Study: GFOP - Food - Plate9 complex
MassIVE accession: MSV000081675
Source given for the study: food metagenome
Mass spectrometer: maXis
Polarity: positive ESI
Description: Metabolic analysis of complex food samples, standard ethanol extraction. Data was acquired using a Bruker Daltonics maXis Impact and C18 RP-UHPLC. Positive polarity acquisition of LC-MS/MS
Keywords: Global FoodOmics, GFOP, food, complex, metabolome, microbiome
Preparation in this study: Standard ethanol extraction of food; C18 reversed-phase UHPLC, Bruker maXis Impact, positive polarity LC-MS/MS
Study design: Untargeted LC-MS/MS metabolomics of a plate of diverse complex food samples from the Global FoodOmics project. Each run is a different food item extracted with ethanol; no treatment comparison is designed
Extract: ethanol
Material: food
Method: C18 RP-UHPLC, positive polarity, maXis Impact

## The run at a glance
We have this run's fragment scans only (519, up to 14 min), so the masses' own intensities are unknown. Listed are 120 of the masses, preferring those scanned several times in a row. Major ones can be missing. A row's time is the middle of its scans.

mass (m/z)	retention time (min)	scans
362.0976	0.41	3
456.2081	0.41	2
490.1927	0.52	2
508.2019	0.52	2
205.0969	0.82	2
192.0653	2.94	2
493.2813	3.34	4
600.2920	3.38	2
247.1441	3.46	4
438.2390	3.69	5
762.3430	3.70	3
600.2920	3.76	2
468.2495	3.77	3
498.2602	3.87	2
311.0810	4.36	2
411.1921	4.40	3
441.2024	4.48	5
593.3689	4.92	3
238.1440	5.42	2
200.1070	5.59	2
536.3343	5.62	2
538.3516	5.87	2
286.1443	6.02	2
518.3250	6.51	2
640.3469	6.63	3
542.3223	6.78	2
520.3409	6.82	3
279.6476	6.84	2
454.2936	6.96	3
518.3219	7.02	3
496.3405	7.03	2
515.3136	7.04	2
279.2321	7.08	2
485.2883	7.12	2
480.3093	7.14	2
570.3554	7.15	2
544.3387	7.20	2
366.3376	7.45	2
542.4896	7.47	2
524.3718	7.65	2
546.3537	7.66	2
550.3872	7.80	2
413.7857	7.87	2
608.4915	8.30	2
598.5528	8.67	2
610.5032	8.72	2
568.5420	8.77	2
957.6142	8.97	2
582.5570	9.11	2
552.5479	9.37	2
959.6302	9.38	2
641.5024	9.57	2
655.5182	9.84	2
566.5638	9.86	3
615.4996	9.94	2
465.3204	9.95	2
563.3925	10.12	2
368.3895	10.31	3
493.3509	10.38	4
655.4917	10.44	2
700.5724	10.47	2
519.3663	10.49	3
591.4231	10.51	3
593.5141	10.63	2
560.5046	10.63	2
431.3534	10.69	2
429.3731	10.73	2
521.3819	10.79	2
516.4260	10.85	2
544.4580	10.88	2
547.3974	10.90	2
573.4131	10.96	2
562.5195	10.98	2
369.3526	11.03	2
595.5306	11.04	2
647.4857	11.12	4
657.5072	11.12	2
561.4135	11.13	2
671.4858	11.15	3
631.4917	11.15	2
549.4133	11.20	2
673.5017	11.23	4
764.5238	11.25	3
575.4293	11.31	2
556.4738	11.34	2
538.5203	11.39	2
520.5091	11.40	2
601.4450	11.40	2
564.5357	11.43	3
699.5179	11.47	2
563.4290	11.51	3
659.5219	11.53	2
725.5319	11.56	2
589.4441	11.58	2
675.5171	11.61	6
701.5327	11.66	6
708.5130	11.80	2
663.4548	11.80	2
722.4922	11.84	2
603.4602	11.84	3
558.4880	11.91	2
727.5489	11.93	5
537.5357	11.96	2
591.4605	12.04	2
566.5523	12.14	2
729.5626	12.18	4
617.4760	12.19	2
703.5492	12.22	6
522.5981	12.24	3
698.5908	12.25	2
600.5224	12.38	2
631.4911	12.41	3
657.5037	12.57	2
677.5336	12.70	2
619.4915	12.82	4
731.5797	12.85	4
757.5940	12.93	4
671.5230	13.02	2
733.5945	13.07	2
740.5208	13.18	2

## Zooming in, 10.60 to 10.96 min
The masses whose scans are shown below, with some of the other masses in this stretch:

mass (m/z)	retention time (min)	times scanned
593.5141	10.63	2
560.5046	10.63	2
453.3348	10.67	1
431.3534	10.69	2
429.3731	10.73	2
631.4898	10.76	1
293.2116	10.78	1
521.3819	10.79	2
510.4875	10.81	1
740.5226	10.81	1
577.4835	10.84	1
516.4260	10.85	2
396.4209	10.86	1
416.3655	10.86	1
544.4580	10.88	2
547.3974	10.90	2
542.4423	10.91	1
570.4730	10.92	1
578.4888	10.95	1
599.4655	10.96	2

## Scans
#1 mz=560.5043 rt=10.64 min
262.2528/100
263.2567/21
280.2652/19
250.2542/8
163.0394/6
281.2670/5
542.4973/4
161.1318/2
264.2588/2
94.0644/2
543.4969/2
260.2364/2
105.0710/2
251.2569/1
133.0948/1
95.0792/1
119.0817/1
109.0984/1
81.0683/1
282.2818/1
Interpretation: Tentative formulas, best first: C36H66NO3+, score 0.86. If right, neutral C36H65NO3, [M+H]+. Assuming C36H66NO3+: fragments: 262.2528 C18H32N+, 163.0394 C9H7O3+.

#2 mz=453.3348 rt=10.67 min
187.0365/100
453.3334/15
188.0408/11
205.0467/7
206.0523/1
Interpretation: Best ion formula, uncertain: C28H46NaO3+.
Possible structures for C28H46O3 [M+Na]+ (probability):
0.11 Cc1c(O)cc2c(c1C=O)OC(C)(CCCC(C)CCCC(C)CCCC(C)C)CC2
0.10 Cc1cc(O)c(C=O)c2c1OC(C)(CCCC(C)CCCC(C)CCCC(C)C)CC2
0.06 CC(=O)c1c(O)ccc2c1OC(C)(CCCC(C)CCCC(C)CCCC(C)C)CC2
0.04 CC(=O)c1cc2c(cc1O)OC(C)(CCCC(C)CCCC(C)CCCC(C)C)CC2
0.69 none of these
Peak assignments:
187.0365: C9H8NaO3+
453.3334: precursor

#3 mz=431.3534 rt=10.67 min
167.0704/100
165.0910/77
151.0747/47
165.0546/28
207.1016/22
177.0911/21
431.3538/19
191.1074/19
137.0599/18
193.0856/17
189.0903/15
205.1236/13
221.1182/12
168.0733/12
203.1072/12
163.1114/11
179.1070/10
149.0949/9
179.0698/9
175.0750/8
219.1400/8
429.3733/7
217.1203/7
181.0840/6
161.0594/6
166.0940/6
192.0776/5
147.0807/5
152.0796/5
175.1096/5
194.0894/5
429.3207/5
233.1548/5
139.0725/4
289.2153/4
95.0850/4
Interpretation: Likely formula C28H46O3 ([M+H]+, ion C28H47O3+).
Possible structures for C28H46O3 [M+H]+ (probability):
0.11 CC1=C(C)C2=C(CCC(C)(CCCC(C)CCCC(C)CCCC(C)C)O2)C(=O)C1=O
0.06 CC(=CCC1=C(O)C(C)=C(C)C(=O)C1=O)CCCC(C)CCCC(C)CCCC(C)C
0.05 Cc1c(O)cc2c(c1C)OC(C)(CCCC(C)CCCC(C)CCCC(C)C)CC2=O
0.03 Cc1c(O)cc2c(c1C=O)OC(C)(CCCC(C)CCCC(C)CCCC(C)C)CC2
0.75 none of these
Peak assignments:
95.0850: C7H11+
137.0599: C8H9O2+
147.0807: C10H11O+
149.0949: C10H13O+
151.0747: C9H11O2+
161.0594: C10H9O2+
163.1114: C11H15O+
165.0546: C9H9O3+
165.0910: C10H13O2+
167.0704: C9H11O3+
175.0750: C11H11O2+
177.0911: C11H13O2+
179.0698: C10H11O3+
179.1070: C11H15O2+
189.0903: C12H13O2+
193.0856: C11H13O3+
203.1072: C13H15O2+
207.1016: C12H15O3+
289.2153: C19H29O2+
431.3538: precursor

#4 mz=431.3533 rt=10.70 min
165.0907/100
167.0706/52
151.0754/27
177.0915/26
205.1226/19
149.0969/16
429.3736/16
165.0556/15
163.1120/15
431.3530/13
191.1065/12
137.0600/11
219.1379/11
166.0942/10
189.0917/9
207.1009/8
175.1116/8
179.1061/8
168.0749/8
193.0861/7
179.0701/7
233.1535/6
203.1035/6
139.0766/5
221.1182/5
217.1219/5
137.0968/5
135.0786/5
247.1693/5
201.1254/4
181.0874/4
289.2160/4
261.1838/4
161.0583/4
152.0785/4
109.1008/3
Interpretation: Best ion formula, uncertain: C28H47O3+. A better scan would help confirm this.
Possible structures for C28H46O3 [M+H]+ (probability):
0.07 CC1=C(C)C2=C(CCC(C)(CCCC(C)CCCC(C)CCCC(C)C)O2)C(=O)C1=O
0.04 CC(=CCC1=C(O)C(C)=C(C)C(=O)C1=O)CCCC(C)CCCC(C)CCCC(C)C
0.03 Cc1c(O)cc2c(c1C)OC(C)(CCCC(C)CCCC(C)CCCC(C)C)CC2=O
0.86 none of these
Peak assignments:
137.0600: C8H9O2+
151.0754: C9H11O2+
163.1120: C11H15O+
165.0907: C10H13O2+
167.0706: C9H11O3+
175.1116: C12H15O+
177.0915: C11H13O2+
179.0701: C10H11O3+
179.1061: C11H15O2+
189.0917: C12H13O2+
191.1065: C12H15O2+
193.0861: C11H13O3+
205.1226: C13H17O2+
207.1009: C12H15O3+
217.1219: C14H17O2+
219.1379: C14H19O2+
233.1535: C15H21O2+
247.1693: C16H23O2+
289.2160: C19H29O2+
431.3530: precursor

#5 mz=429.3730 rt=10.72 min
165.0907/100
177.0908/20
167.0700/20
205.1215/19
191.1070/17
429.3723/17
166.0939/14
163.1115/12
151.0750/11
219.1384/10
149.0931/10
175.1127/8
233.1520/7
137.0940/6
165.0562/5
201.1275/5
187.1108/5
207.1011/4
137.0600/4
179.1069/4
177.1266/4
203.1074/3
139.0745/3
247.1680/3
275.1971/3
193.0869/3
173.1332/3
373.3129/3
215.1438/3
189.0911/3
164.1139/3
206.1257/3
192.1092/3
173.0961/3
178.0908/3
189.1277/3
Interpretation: Best ion formula, uncertain: C29H49O2+.
Peak assignments:
151.0750: C9H11O2+
163.1115: C11H15O+
165.0907: C10H13O2+
177.0908: C11H13O2+
187.1108: C13H15O+
191.1070: C12H15O2+
201.1275: C14H17O+
205.1215: C13H17O2+
219.1384: C14H19O2+
233.1520: C15H21O2+
429.3723: precursor

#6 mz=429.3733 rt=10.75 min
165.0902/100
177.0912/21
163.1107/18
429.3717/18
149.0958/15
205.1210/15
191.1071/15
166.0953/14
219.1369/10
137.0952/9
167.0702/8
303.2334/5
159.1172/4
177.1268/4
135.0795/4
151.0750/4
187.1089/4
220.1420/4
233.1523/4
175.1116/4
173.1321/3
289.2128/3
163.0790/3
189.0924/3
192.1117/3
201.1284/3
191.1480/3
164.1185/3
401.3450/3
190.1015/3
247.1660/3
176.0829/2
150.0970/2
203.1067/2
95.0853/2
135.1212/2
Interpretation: Likely formula C29H48O2 ([M+H]+, ion C29H49O2+). Class: Prenol lipids.
Peak assignments:
135.0795: C9H11O+
137.0952: C9H13O+
149.0958: C10H13O+
151.0750: C9H11O2+
159.1172: C12H15+
163.1107: C11H15O+
165.0902: C10H13O2+
177.0912: C11H13O2+
177.1268: C12H17O+
191.1071: C12H15O2+
205.1210: C13H17O2+
219.1369: C14H19O2+
429.3717: precursor

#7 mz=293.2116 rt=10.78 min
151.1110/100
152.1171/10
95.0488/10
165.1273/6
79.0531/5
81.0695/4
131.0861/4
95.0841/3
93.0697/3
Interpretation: Ion formula C18H29O3+; adduct and structure open.
Possible structures for C18H28O3 [M+H]+ (probability):
0.12 CCCCCc1ccc(C=CCCCCCCC(=O)O)o1 (in silico)
0.88 none of these
Peak assignments:
79.0531: C6H7+
81.0695: C6H9+
95.0488: C6H7O+
131.0861: C10H11+
151.1110: C10H15O+
165.1273: C11H17O+

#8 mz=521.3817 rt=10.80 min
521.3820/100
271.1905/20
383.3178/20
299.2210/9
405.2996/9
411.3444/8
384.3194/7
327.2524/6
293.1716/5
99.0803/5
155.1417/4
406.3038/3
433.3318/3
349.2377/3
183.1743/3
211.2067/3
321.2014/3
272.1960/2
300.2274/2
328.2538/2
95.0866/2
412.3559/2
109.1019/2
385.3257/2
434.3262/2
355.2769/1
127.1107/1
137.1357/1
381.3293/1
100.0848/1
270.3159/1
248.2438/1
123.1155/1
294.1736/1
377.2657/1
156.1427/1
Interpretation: Likely formula C29H54O6 ([M+Na]+, ion C29H54NaO6+).
Peak assignments:
99.0803: C6H11O+
109.1019: C8H13+
127.1107: C8H15O+
183.1743: C12H23O+
271.1905: C15H27O4+
293.1716: C15H26NaO4+
299.2210: C17H31O4+
321.2014: C17H30NaO4+
327.2524: C19H35O4+
433.3318: C27H45O4+
521.3820: precursor

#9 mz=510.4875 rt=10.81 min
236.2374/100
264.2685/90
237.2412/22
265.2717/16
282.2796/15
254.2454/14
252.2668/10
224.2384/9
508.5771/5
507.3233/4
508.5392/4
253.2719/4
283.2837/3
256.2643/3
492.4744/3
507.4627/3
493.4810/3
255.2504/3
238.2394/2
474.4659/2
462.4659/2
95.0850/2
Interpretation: [M+H]+ of Cer 32:1;O2, C32H63NO3 (rule-based lipid annotation). Only the total of carbons and double bonds is known.
Peak assignments:
236.2374: C16H30N+
252.2668: C17H34N+
264.2685: C18H34N+
282.2796: C18H36NO+

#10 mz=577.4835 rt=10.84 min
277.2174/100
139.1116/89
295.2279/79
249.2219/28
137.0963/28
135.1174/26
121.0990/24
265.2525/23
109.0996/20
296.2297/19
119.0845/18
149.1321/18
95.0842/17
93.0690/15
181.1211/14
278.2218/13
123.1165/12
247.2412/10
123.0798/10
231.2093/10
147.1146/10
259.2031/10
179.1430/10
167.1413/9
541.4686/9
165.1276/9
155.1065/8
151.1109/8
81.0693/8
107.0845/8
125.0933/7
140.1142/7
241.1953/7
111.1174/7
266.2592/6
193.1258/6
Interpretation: By mass alone: 165.1276 C11H17O+, 155.1065 C9H15O2+, 149.1321 C11H17+, 139.1116 C9H15O+, 137.0963 C9H13O+, 135.1174 C10H15+, 123.1165 C9H15+, 119.0845 C9H11+, 111.1174 C8H15+, 107.0845 C8H11+, 93.0690 C7H9+, 81.0693 C6H9+.

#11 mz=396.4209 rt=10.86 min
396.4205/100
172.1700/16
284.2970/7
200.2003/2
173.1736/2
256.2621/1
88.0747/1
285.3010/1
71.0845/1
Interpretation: [M+H]+ of C26H53NO; a weak lead is N-octyloctadecanamide, CCCCCCCCCCCCCCCCCC(=O)NCCCCCCCC or something close to it.
Possible structures for C26H53NO [M+H]+ (probability):
0.13 N-octyloctadecanamide, CCCCCCCCCCCCCCCCCC(=O)NCCCCCCCC
0.12 N-hexadecyldecanamide, CCCCCCCCCCCCCCCCNC(=O)CCCCCCCCC
0.07 16-methyl-N-octylheptadecanamide, CCCCCCCCNC(=O)CCCCCCCCCCCCCCC(C)C
0.04 N,N-dioctyldecanamide, CCCCCCCCCC(=O)N(CCCCCCCC)CCCCCCCC
0.64 none of these
Peak assignments:
71.0845: C5H11+
88.0747: C4H10NO+
172.1700: C10H22NO+
200.2003: C12H26NO+
256.2621: C16H34NO+
396.4205: precursor

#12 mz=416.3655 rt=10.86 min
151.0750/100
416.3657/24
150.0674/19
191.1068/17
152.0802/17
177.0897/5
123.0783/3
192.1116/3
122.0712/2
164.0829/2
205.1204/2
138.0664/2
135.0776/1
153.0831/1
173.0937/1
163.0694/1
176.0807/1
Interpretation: Tentative formulas, best first: C24H51NO2P+, score 0.16.

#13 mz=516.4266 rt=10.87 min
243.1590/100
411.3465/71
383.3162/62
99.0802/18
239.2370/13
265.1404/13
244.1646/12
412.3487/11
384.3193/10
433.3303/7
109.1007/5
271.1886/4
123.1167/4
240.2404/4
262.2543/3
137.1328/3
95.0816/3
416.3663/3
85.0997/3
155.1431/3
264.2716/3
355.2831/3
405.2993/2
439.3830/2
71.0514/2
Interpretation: Comes out with scan 8, and the two masses fit one molecule, C29H54O6, as [M+Na]+ there and [M+NH4]+ here. The ion is then C29H58NO6+.
Peak assignments:
99.0802: C6H11O+
109.1007: C8H13+
239.2370: C16H31O+
243.1590: C13H23O4+
271.1886: C15H27O4+
383.3162: C23H43O4+
411.3465: C25H47O4+

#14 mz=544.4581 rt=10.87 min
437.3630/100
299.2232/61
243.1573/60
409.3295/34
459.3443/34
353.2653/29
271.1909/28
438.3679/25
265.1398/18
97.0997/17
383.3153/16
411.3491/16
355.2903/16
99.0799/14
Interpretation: Ion formula C31H62NO6+; adduct and structure open.

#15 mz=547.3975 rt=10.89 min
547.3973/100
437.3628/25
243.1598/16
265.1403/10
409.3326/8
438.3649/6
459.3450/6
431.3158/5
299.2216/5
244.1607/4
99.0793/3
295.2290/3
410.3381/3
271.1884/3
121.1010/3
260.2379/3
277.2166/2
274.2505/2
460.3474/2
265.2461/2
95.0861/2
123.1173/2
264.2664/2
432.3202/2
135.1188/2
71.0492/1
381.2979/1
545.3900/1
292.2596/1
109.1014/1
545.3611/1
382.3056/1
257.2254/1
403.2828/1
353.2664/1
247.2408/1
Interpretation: Best ion formula, uncertain: C31H56NaO6+.
Peak assignments:
71.0492: C4H7O+
95.0861: C7H11+
99.0793: C6H11O+
109.1014: C8H13+
121.1010: C9H13+
123.1173: C9H15+
243.1598: C13H23O4+
247.2408: C18H31+
257.2254: C19H29+
265.1403: C13H22NaO4+
277.2166: C18H29O2+
299.2216: C17H31O4+
403.2828: C23H40NaO4+
409.3326: C25H45O4+
437.3628: C27H49O4+

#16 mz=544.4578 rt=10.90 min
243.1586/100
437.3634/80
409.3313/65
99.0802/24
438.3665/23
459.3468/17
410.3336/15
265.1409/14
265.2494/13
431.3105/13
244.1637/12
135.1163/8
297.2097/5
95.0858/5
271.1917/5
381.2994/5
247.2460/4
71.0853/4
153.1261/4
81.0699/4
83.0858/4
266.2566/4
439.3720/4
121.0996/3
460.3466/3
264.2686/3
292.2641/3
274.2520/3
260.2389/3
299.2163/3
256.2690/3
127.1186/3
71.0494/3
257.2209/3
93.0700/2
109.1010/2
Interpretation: Best ion formula, uncertain: C31H62NO6+.

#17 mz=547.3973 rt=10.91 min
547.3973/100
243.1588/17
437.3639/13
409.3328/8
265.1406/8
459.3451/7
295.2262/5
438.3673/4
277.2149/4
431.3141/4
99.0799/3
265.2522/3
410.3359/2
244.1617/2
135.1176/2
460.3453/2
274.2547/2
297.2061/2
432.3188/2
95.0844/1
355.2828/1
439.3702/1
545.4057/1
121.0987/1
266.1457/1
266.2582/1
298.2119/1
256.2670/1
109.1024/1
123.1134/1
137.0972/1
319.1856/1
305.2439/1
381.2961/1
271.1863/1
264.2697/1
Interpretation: Best ion formula, uncertain: C31H56NaO6+.
Peak assignments:
95.0844: C7H11+
99.0799: C6H11O+
243.1588: C13H23O4+
265.1406: C13H22NaO4+
265.2522: C18H33O+
277.2149: C18H29O2+
295.2262: C18H31O3+
297.2061: C17H29O4+
305.2439: C18H34NaO2+
319.1856: C17H28NaO4+
431.3141: C25H44NaO4+
437.3639: C27H49O4+
547.3973: precursor

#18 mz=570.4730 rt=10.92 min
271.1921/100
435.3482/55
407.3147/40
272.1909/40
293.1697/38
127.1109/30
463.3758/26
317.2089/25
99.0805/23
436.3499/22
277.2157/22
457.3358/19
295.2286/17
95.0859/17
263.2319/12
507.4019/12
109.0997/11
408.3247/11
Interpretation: Best ion formula, uncertain: C33H64NO6+.

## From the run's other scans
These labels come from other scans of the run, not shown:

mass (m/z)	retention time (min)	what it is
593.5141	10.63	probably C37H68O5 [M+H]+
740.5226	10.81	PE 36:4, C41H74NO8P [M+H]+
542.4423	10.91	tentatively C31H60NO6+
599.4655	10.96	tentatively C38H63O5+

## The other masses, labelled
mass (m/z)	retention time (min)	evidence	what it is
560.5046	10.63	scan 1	unassigned
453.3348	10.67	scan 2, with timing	probably [M+Na]+ of the molecule that gives 431.3534 (C28H46O3)
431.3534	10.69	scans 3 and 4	probably C28H46O3 [M+H]+
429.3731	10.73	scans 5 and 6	probably C29H48O2 [M+H]+
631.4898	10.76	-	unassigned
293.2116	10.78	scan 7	C18H29O3+
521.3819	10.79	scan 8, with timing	probably [M+Na]+ of the molecule that gives 516.4260 (C29H54O6)
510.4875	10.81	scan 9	Cer 32:1;O2, C32H63NO3 [M+H]+
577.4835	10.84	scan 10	unassigned
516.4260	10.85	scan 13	probably C29H54O6 [M+NH4]+
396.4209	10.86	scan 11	tentatively N-octyloctadecanamide or an isomer, C26H53NO [M+H]+, usually a lab contaminant
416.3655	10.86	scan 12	unassigned
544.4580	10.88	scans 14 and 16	probably C31H62NO6+
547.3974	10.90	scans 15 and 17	tentatively C31H56NaO6+
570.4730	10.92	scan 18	tentatively C33H64NO6+
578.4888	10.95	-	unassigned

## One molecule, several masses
- At 10.69 min, 2 masses probably come from one molecule, C28H46O3: 431.3534 [M+H]+ and 453.3348 [M+Na]+.
- At 10.85 min, 2 masses probably come from one molecule, C29H54O6: 516.4260 [M+NH4]+ and 521.3819 [M+Na]+.